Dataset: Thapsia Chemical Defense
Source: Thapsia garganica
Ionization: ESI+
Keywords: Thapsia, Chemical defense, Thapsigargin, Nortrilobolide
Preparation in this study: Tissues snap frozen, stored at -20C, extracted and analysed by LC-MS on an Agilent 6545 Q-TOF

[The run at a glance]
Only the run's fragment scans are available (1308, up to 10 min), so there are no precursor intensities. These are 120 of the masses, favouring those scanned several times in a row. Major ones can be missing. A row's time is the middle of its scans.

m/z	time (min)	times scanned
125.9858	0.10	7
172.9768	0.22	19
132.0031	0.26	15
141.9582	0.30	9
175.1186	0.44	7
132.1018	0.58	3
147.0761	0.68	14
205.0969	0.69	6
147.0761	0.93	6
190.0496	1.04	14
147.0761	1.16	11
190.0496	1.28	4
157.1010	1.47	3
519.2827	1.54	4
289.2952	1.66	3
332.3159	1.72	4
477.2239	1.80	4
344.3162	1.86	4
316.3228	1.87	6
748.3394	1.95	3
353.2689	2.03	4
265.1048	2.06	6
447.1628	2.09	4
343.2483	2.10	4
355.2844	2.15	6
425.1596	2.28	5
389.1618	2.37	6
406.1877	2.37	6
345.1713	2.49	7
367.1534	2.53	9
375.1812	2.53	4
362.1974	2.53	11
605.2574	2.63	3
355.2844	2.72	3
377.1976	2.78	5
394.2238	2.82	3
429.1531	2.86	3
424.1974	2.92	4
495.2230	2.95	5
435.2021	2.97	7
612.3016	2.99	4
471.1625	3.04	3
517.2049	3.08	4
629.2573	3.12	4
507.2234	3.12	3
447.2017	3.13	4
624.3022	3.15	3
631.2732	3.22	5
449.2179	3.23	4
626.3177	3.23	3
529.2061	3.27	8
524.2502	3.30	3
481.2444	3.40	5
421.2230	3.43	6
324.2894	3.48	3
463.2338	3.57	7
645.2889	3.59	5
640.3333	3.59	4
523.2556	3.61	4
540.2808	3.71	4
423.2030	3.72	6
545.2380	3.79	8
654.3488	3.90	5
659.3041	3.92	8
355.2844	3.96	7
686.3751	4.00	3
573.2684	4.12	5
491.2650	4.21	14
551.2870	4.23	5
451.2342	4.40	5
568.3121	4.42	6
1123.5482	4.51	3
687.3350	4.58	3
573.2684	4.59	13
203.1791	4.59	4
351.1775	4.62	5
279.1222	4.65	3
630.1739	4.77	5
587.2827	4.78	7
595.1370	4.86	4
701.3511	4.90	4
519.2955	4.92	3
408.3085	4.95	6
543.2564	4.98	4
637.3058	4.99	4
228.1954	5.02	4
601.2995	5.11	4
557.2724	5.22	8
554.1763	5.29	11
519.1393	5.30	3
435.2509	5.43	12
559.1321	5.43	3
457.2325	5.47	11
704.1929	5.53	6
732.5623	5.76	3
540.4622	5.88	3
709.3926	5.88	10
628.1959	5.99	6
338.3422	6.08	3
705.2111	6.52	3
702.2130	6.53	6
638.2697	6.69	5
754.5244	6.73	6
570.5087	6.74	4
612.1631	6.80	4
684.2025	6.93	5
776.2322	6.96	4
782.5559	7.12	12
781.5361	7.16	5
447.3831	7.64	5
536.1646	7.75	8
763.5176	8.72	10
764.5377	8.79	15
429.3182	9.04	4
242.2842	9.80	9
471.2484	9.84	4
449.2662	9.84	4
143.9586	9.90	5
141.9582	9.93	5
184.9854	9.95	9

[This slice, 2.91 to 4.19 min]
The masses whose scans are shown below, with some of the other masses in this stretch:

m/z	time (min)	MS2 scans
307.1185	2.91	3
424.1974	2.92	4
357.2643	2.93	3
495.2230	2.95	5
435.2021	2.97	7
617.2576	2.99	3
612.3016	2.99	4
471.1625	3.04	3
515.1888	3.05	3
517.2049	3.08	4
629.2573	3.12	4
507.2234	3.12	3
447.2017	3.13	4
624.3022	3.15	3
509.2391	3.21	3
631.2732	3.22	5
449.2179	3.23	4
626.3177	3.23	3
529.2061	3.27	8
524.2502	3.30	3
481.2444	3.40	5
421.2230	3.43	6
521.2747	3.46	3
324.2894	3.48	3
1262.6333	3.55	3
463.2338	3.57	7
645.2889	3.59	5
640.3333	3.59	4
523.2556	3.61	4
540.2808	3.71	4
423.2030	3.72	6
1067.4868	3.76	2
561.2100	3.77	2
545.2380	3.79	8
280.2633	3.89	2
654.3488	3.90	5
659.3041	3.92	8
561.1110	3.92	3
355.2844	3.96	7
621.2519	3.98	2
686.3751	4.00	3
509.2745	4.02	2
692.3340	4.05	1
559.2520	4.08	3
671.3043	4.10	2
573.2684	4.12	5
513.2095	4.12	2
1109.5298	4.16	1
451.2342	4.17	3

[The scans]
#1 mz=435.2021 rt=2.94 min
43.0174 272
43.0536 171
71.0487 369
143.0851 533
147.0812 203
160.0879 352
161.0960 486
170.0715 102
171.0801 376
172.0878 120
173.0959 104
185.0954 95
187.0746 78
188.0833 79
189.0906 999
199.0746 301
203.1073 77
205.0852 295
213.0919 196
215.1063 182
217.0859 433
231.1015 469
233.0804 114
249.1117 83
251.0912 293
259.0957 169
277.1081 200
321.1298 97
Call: Probably not a sample metabolite as such: calcium adduct ion, CaC17H35N2O8+. Estimated probability 0.58.

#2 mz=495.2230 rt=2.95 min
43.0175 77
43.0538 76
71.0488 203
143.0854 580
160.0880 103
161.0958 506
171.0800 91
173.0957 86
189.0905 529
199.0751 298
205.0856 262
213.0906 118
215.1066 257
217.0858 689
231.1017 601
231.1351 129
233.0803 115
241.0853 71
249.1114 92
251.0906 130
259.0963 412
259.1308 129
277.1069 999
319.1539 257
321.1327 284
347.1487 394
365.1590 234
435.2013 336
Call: Losses from the precursor: C2H4O2 to 435.2013. Low-mass fragments fit 143.0854 C11H11+, 71.0488 C4H7O+, 43.0538 C3H7+, 43.0175 C2H3O+.

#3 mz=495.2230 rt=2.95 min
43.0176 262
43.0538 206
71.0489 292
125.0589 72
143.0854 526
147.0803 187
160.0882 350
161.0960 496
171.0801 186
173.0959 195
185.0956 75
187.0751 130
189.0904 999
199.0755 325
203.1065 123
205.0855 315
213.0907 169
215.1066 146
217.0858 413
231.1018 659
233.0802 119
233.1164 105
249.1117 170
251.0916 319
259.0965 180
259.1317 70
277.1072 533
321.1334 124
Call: Low-mass fragments fit 143.0854 C11H11+, 125.0589 C7H9O2+, 71.0489 C4H7O+, 43.0538 C3H7+, 43.0176 C2H3O+.

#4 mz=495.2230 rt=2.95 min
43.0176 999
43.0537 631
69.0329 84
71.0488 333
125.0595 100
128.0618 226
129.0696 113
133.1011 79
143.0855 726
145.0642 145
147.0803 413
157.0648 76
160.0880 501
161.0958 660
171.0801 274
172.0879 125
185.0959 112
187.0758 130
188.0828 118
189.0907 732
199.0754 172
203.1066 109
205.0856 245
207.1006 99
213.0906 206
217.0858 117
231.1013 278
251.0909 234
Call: Formula candidates: C25H35O10+, score 0.56; C26H31N4O6+, score 0.15. If C25H35O10+: assigned product ions: 251.0909 C13H15O5+, 231.1013 C14H15O3+, 217.0858 C13H13O3+, 213.0906 C14H13O2+, 207.1006 C12H15O3+, 205.0856 C12H13O3+, 203.1066 C13H15O2+, 199.0754 C13H11O2+, 189.0907 C12H13O2+, 185.0959 C13H13O+, 171.0801 C12H11O+, 161.0958 C11H13O+, 157.0648 C11H9O+, 147.0803 C10H11O+, 145.0642 C10H9O+, 143.0855 C11H11+, 133.1011 C10H13+, 129.0696 C10H9+, 125.0595 C7H9O2+, 71.0488 C4H7O+, 69.0329 C4H5O+, 43.0537 C3H7+, 43.0176 C2H3O+.

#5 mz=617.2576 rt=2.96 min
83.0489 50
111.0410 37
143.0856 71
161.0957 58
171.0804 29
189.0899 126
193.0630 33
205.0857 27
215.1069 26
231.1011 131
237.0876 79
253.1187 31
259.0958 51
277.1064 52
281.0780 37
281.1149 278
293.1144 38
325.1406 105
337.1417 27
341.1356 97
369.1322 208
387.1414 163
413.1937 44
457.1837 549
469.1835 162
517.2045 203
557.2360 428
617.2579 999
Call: [M+Na]+ of C30H42O12, probably CC=C(C)C(=O)OC1C(C)=C2C(C1OC(=O)CCC)C(C)(OC(C)=O)CC(OC(=O)CCC)C1(O)C2OC(=O)C1(C)O. Estimated probability 0.71.
Ranked candidates for C30H42O12 [M+Na]+:
- CC=C(C)C(=O)OC1C(C)=C2C(C1OC(=O)CCC)C(C)(OC(C)=O)CC(OC(=O)CCC)C1(O)C2OC(=O)C1(C)O: 0.71
- not listed: 0.29
Fragment ions:
- 617.2579: C30H42NaO12+ (precursor)
- 557.2360: C30H37O10+
- 457.1837: C25H29O8+
- 413.1937: C24H29O6+
- 369.1322: C21H21O6+
- 341.1356: C18H22NaO5+
- 337.1417: C21H21O4+
- 325.1406: C18H22NaO4+
- 293.1144: C17H18NaO3+
- 281.1149: C16H18NaO3+
- 281.0780: C15H14NaO4+
- 277.1064: C15H17O5+
- 259.0958: C15H15O4+
- 253.1187: C15H18NaO2+
- 237.0876: C14H14NaO2+
- 231.1011: C14H15O3+
- 215.1069: C14H15O2+
- 205.0857: C12H13O3+
- 189.0899: C12H13O2+
- 171.0804: C12H11O+
- 161.0957: C11H13O+
- 143.0856: C11H11+
- 111.0410: C4H8NaO2+
- 83.0489: C5H7O+

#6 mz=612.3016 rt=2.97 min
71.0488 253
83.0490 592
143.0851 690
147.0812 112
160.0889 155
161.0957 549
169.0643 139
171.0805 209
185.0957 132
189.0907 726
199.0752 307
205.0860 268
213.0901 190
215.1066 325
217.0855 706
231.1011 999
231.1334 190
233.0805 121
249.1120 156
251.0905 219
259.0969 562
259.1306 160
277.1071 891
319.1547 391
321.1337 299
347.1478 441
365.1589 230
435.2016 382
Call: Appears at about the same time as scan 5, and together they fit one molecule, C30H42O12, as [M+Na]+ there and [M+NH4]+ here. That would make the ion C30H46NO12+.
Fragment ions:
- 365.1589: C19H25O7+
- 347.1478: C19H23O6+
- 321.1337: C20H19NO3+•
- 319.1547: C21H21NO2+•
- 277.1071: C15H17O5+
- 251.0905: C13H15O5+
- 249.1120: C14H17O4+
- 233.0805: C13H13O4+
- 231.1011: C14H15O3+
- 217.0855: C13H13O3+
- 215.1066: C14H15O2+
- 213.0901: C14H13O2+
- 205.0860: C12H13O3+
- 199.0752: C13H11O2+
- 189.0907: C12H13O2+
- 185.0957: C13H13O+
- 171.0805: C12H11O+
- 169.0643: C12H9O+
- 161.0957: C11H13O+
- 143.0851: C11H11+
- 83.0490: C5H7O+
- 71.0488: C4H7O+

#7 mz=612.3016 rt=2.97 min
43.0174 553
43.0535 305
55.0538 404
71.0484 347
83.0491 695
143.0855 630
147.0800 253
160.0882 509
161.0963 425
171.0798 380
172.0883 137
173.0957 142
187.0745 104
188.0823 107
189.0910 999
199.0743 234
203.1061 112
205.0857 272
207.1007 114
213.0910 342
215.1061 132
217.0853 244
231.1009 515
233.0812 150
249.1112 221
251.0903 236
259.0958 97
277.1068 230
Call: Elutes with scan 5, and together they fit one molecule, C30H42O12, as [M+Na]+ there and [M+NH4]+ here. The ion is then C30H46NO12+.
Ranked candidates for C30H42O12 [M+NH4]+:
- CC=C(C)C(=O)OC1C(C)=C2C(C1OC(=O)CCC)C(C)(OC(C)=O)CC(OC(=O)CCC)C1(O)C2OC(=O)C1(C)O: 0.43
- not listed: 0.57
Fragment ions:
- 277.1068: C15H17O5+
- 259.0958: C15H15O4+
- 251.0903: C13H15O5+
- 249.1112: C14H17O4+
- 231.1009: C14H15O3+
- 217.0853: C13H13O3+
- 215.1061: C14H15O2+
- 213.0910: C14H13O2+
- 207.1007: C12H15O3+
- 205.0857: C12H13O3+
- 203.1061: C13H15O2+
- 199.0743: C13H11O2+
- 189.0910: C12H13O2+
- 188.0823: C12H12O2+•
- 187.0745: C12H11O2+
- 173.0957: C12H13O+
- 172.0883: C12H12O+•
- 171.0798: C12H11O+
- 161.0963: C11H13O+
- 160.0882: C11H12O+•
- 147.0800: C10H11O+
- 143.0855: C11H11+
- 83.0491: C5H7O+
- 71.0484: C4H7O+
- 55.0538: C4H7+
- 43.0535: C3H7+
- 43.0174: C2H3O+

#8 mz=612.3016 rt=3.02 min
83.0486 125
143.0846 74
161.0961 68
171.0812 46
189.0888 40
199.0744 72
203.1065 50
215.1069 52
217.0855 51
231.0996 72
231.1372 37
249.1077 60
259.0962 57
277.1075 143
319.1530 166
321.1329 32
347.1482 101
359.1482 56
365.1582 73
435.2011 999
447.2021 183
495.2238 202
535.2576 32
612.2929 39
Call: Appears at about the same time as scan 5, and together they fit one molecule, C30H42O12, as [M+Na]+ there and [M+NH4]+ here. The ion is then C30H46NO12+.
Fragment ions:
- 612.2929: C30H46NO12+ (precursor)
- 495.2238: C28H33NO7+•
- 447.2021: C27H29NO5+•
- 435.2011: C23H31O8+
- 365.1582: C19H25O7+
- 359.1482: C20H23O6+
- 347.1482: C19H23O6+
- 319.1530: C18H23O5+
- 259.0962: C15H15O4+
- 217.0855: C13H13O3+
- 215.1069: C14H15O2+
- 203.1065: C13H15O2+
- 199.0744: C13H11O2+
- 161.0961: C11H13O+
- 143.0846: C11H11+
- 83.0486: C5H7O+

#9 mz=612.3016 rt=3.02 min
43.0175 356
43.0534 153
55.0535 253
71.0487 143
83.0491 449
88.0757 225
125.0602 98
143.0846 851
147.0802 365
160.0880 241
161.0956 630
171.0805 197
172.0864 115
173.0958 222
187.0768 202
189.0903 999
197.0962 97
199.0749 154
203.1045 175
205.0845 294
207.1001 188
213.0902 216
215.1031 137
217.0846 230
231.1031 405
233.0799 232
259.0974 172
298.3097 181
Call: Elutes with scan 5, and together they fit one molecule, C30H42O12, as [M+Na]+ there and [M+NH4]+ here. The ion is then C30H46NO12+.
Fragment ions:
- 298.3097: C19H40NO+
- 259.0974: C18H13NO+•
- 233.0799: C13H13O4+
- 231.1031: C17H13N+•
- 217.0846: C13H13O3+
- 213.0902: C14H13O2+
- 207.1001: C12H15O3+
- 205.0845: C12H13O3+
- 199.0749: C13H11O2+
- 197.0962: C14H13O+
- 189.0903: C12H13O2+
- 173.0958: C12H13O+
- 171.0805: C12H11O+
- 161.0956: C11H13O+
- 160.0880: C11H12O+•
- 147.0802: C10H11O+
- 143.0846: C11H11+
- 125.0602: C7H9O2+
- 83.0491: C5H7O+
- 71.0487: C4H7O+
- 55.0535: C4H7+
- 43.0534: C3H7+
- 43.0175: C2H3O+

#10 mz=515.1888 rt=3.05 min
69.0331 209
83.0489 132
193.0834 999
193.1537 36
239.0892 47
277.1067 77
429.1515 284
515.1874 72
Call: C25H32NaO10+; most likely C25H32O10 as [M+Na]+. No structure assigned. Estimated probability 0.96.
Fragment ions:
- 515.1874: C25H32NaO10+ (precursor)
- 277.1067: C15H17O5+
- 193.0834: C9H14NaO3+
- 83.0489: C5H7O+
- 69.0331: C4H5O+

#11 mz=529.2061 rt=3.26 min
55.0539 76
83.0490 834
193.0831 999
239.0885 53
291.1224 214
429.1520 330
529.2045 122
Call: [M+Na]+ of C26H34O10, probably Neohelmanthicin A, CC=C(C)C(=O)OC(c1cc(OC)c2c(c1)OCO2)C(C)OC(=O)C(C)(O)C(C)OC(=O)C(C)=CC. Estimated probability 0.73. Likely class: Benzodioxoles.
Ranked candidates for C26H34O10 [M+Na]+:
- Neohelmanthicin A, CC=C(C)C(=O)OC(c1cc(OC)c2c(c1)OCO2)C(C)OC(=O)C(C)(O)C(C)OC(=O)C(C)=CC: 0.73
- CC=C(C)C(=O)OC(c1cc(OC)c2c(c1)OCO2)C(C)OC(=O)C(C)(OC(=O)C(C)=CC)C(C)O: 0.03
- not listed: 0.24
Fragment ions:
- 529.2045: C26H34NaO10+ (precursor)
- 291.1224: C16H19O5+
- 239.0885: C10H16NaO5+
- 193.0831: C9H14NaO3+
- 83.0490: C5H7O+
- 55.0539: C4H7+

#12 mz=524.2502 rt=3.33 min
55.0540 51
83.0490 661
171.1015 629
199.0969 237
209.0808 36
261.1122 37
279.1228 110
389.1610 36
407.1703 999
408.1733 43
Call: Appears at about the same time as scan 11, and together they fit one molecule, C26H34O10, as [M+Na]+ there and [M+NH4]+ here. The ion is then C26H38NO10+.
Fragment ions:
- 407.1703: C24H25NO5+•
- 171.1015: C9H15O3+
- 83.0490: C5H7O+
- 55.0540: C4H7+

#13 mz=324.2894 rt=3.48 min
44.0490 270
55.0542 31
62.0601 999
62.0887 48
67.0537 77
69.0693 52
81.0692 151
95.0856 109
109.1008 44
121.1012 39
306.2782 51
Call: Tentatively the lipid NAE 18:2 (C20H37NO2, [M+H]+). Estimated probability 0.90.
Fragment ions:
- 306.2782: C20H36NO+ (loss of H2O)
- 109.1008: C8H13+
- 95.0856: C7H11+
- 81.0692: C6H9+
- 69.0693: C5H9+
- 67.0537: C5H7+
- 62.0601: C2H8NO+
- 44.0490: C2H6N+

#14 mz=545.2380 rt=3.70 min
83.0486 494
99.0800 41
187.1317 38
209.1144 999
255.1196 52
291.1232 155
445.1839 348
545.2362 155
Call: [M+Na]+ of C27H38O10, probably Neohelmanthicin C, CC=C(C)C(=O)OC(c1cc(OC)c2c(c1)OCO2)C(C)OC(=O)C(C)(O)C(C)OC(=O)CCCCC. Estimated probability 0.73. Likely class: Benzodioxoles.
Ranked candidates for C27H38O10 [M+Na]+:
- Neohelmanthicin C, CC=C(C)C(=O)OC(c1cc(OC)c2c(c1)OCO2)C(C)OC(=O)C(C)(O)C(C)OC(=O)CCCCC: 0.73
- not listed: 0.27
Fragment ions:
- 545.2362: C27H38NaO10+ (precursor)
- 445.1839: C24H29O8+
- 255.1196: C11H20NaO5+
- 209.1144: C10H18NaO3+
- 99.0800: C6H11O+
- 83.0486: C5H7O+

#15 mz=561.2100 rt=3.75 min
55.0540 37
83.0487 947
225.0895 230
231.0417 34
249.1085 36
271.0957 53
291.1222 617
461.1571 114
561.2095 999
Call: Appears at about the same time as scan 14, and together they fit one molecule, C27H38O10, as [M+Na]+ there and [M+K]+ here. That would make the ion C27H38KO10+.
Ranked candidates for C27H38O10 [M+K]+:
- Neohelmanthicin C, CC=C(C)C(=O)OC(c1cc(OC)c2c(c1)OCO2)C(C)OC(=O)C(C)(O)C(C)OC(=O)CCCCC: 0.50
- not listed: 0.50
Fragment ions:
- 561.2095: C27H38KO10+ (precursor)
- 461.1571: C22H30KO8+
- 291.1222: C16H19O5+
- 271.0957: C16H15O4+
- 225.0895: C15H13O2+
- 83.0487: C5H7O+

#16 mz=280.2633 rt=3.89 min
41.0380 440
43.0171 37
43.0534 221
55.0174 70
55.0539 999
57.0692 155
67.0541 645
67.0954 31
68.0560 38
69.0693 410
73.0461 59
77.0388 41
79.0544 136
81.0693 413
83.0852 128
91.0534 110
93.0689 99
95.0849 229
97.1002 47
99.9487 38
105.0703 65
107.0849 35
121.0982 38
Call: Ion formula C18H34NO+; adduct and structure open. Estimated probability 1.00.
Fragment ions:
- 105.0703: C8H9+
- 97.1002: C7H13+
- 95.0849: C7H11+
- 93.0689: C7H9+
- 91.0534: C7H7+
- 83.0852: C6H11+
- 81.0693: C6H9+
- 79.0544: C6H7+
- 77.0388: C6H5+
- 69.0693: C5H9+
- 67.0541: C5H7+
- 57.0692: C4H9+
- 55.0539: C4H7+
- 55.0174: C3H3O+
- 43.0534: C3H7+
- 41.0380: C3H5+

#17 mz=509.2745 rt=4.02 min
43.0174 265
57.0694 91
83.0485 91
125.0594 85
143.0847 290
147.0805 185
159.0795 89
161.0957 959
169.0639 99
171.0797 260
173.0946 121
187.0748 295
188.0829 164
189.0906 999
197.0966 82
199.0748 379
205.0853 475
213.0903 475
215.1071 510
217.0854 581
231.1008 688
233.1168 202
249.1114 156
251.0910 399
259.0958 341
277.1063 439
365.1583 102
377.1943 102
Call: Tentative composition C27H41O9+. May be an in-source fragment. Estimated probability 0.77.
Fragment ions:
- 377.1943: C21H29O6+
- 365.1583: C19H25O7+
- 277.1063: C15H17O5+
- 259.0958: C15H15O4+
- 251.0910: C13H15O5+
- 249.1114: C14H17O4+
- 233.1168: C14H17O3+
- 231.1008: C14H15O3+
- 217.0854: C13H13O3+
- 213.0903: C14H13O2+
- 205.0853: C12H13O3+
- 199.0748: C13H11O2+
- 189.0906: C12H13O2+
- 188.0829: C12H12O2+•
- 187.0748: C12H11O2+
- 173.0946: C12H13O+
- 171.0797: C12H11O+
- 169.0639: C12H9O+
- 161.0957: C11H13O+
- 159.0795: C11H11O+
- 147.0805: C10H11O+
- 143.0847: C11H11+
- 125.0594: C7H9O2+
- 83.0485: C5H7O+
- 57.0694: C4H9+
- 43.0174: C2H3O+

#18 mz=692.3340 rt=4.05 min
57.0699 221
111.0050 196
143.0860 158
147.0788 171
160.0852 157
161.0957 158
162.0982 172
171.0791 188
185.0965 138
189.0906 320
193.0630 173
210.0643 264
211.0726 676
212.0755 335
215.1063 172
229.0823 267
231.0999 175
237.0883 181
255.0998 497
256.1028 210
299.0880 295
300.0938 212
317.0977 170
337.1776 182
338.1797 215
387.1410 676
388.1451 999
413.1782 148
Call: Tentative composition C34H52NaO13+. The selected precursor is its M+1 isotope peak. Estimated probability 0.78.

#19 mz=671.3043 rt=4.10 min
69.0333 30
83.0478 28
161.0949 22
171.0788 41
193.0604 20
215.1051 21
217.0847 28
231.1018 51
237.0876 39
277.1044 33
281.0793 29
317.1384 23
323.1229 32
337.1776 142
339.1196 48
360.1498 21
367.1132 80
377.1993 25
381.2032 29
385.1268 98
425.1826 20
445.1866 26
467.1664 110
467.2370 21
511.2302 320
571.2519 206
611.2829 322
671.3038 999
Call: C34H48NaO12+; most likely C34H48O12 as [M+Na]+. No structure assigned. Estimated probability 0.95.
Fragment ions:
- 671.3038: C34H48NaO12+ (precursor)
- 571.2519: C31H39O10+
- 467.2370: C26H36NaO6+
- 467.1664: C24H28NaO8+
- 385.1268: C21H21O7+
- 381.2032: C22H30NaO4+
- 367.1132: C19H20NaO6+
- 339.1196: C18H20NaO5+
- 317.1384: C18H21O5+
- 281.0793: C17H13O4+
- 277.1044: C13H18NaO5+
- 237.0876: C14H14NaO2+
- 231.1018: C14H15O3+
- 217.0847: C13H13O3+
- 215.1051: C14H15O2+
- 161.0949: C11H13O+
- 69.0333: C4H5O+

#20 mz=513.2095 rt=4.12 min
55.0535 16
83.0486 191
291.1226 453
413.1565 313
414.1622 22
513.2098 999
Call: C26H34NaO9+; most likely C26H34O9 as [M+Na]+. No structure assigned. Estimated probability 0.96. Likely class: Benzodioxoles.
Fragment ions:
- 513.2098: C26H34NaO9+ (precursor)
- 413.1565: C21H26NaO7+
- 291.1226: C16H19O5+
- 83.0486: C5H7O+

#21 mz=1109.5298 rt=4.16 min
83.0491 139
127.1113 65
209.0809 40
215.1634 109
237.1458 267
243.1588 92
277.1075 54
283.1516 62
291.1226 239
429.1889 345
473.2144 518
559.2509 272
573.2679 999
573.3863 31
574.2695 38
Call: Low-mass fragments fit 127.1113 C8H15O+, 83.0491 C5H7O+.

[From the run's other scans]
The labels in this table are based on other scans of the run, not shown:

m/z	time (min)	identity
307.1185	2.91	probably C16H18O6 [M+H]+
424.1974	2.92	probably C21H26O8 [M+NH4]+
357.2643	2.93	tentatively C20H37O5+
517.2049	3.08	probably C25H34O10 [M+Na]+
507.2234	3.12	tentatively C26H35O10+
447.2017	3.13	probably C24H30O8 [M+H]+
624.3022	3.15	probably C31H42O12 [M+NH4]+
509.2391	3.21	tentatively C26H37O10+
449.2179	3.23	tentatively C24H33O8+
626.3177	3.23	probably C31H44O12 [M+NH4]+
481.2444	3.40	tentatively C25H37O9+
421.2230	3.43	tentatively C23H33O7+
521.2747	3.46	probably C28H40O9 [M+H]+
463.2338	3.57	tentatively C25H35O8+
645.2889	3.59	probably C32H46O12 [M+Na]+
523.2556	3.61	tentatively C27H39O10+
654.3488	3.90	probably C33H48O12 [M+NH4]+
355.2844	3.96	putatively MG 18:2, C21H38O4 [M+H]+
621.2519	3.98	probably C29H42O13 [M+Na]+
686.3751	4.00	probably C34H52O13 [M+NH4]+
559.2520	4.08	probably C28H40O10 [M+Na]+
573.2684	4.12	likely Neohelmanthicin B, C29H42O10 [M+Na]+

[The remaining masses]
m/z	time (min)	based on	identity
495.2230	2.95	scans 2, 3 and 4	unknown
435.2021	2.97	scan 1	probably a calcium adduct ion
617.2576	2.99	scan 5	likely CC=C(C)C(=O)OC1C(C)=C2C(C1OC(=O)CCC)C(C)(OC(C)=O)CC(OC(=O)CCC)C1(O)C2OC(=O)C1(C)O, C30H42O12 [M+Na]+
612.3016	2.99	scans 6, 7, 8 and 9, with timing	probably [M+NH4]+ of the molecule that gives 617.2576 (C30H42O12)
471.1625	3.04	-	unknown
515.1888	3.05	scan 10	probably C25H32O10 [M+Na]+
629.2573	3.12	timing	probably [M+Na]+ of the molecule that gives 624.3022 (C31H42O12)
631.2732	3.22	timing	probably [M+Na]+ of the molecule that gives 626.3177 (C31H44O12)
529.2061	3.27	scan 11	likely Neohelmanthicin A, C26H34O10 [M+Na]+
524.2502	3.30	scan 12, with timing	probably [M+NH4]+ of the molecule that gives 529.2061 (likely Neohelmanthicin A)
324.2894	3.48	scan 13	tentatively NAE 18:2, C20H37NO2 [M+H]+
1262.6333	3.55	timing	probably [2M+NH4]+ of the molecule that gives 645.2889 (C32H46O12)
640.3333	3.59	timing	probably [M+NH4]+ of the molecule that gives 645.2889 (C32H46O12)
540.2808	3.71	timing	probably [M+NH4]+ of the molecule that gives 545.2380 (likely Neohelmanthicin C)
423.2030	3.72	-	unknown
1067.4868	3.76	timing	probably [2M+Na]+ of the molecule that gives 545.2380 (likely Neohelmanthicin C)
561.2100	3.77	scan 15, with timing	probably [M+K]+ of the molecule that gives 545.2380 (likely Neohelmanthicin C)
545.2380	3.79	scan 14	likely Neohelmanthicin C, C27H38O10 [M+Na]+
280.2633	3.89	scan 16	C18H34NO+
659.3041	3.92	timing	probably [M+Na]+ of the molecule that gives 654.3488 (C33H48O12)
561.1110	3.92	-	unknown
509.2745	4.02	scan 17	tentatively C27H41O9+
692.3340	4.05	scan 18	perhaps an isotope peak of C34H52NaO13+
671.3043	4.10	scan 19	probably C34H48O12 [M+Na]+
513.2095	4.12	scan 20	probably C26H34O9 [M+Na]+
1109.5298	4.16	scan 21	unknown
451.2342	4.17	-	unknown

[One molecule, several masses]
- At 2.99 min, 2 masses probably come from one molecule, likely CC=C(C)C(=O)OC1C(C)=C2C(C1OC(=O)CCC)C(C)(OC(C)=O)CC(OC(=O)CCC)C1(O)C2OC(=O)C1(C)O (C30H42O12): 617.2576 [M+Na]+ and 612.3016 [M+NH4]+.
- At 3.15 min, 2 masses probably come from one molecule, C31H42O12: 624.3022 [M+NH4]+ and 629.2573 [M+Na]+.
- At 3.23 min, 2 masses probably come from one molecule, C31H44O12: 626.3177 [M+NH4]+ and 631.2732 [M+Na]+.
- At 3.27 min, 2 masses probably come from one molecule, likely Neohelmanthicin A (C26H34O10): 529.2061 [M+Na]+ and 524.2502 [M+NH4]+.
- At 3.59 min, 3 masses probably come from one molecule, C32H46O12: 645.2889 [M+Na]+, 640.3333 [M+NH4]+ and 1262.6333 [2M+NH4]+.
- At 3.79 min, 4 masses probably come from one molecule, likely Neohelmanthicin C (C27H38O10): 545.2380 [M+Na]+, 540.2808 [M+NH4]+, 561.2100 [M+K]+ and 1067.4868 [2M+Na]+.
- At 3.90 min, 2 masses probably come from one molecule, C33H48O12: 654.3488 [M+NH4]+ and 659.3041 [M+Na]+.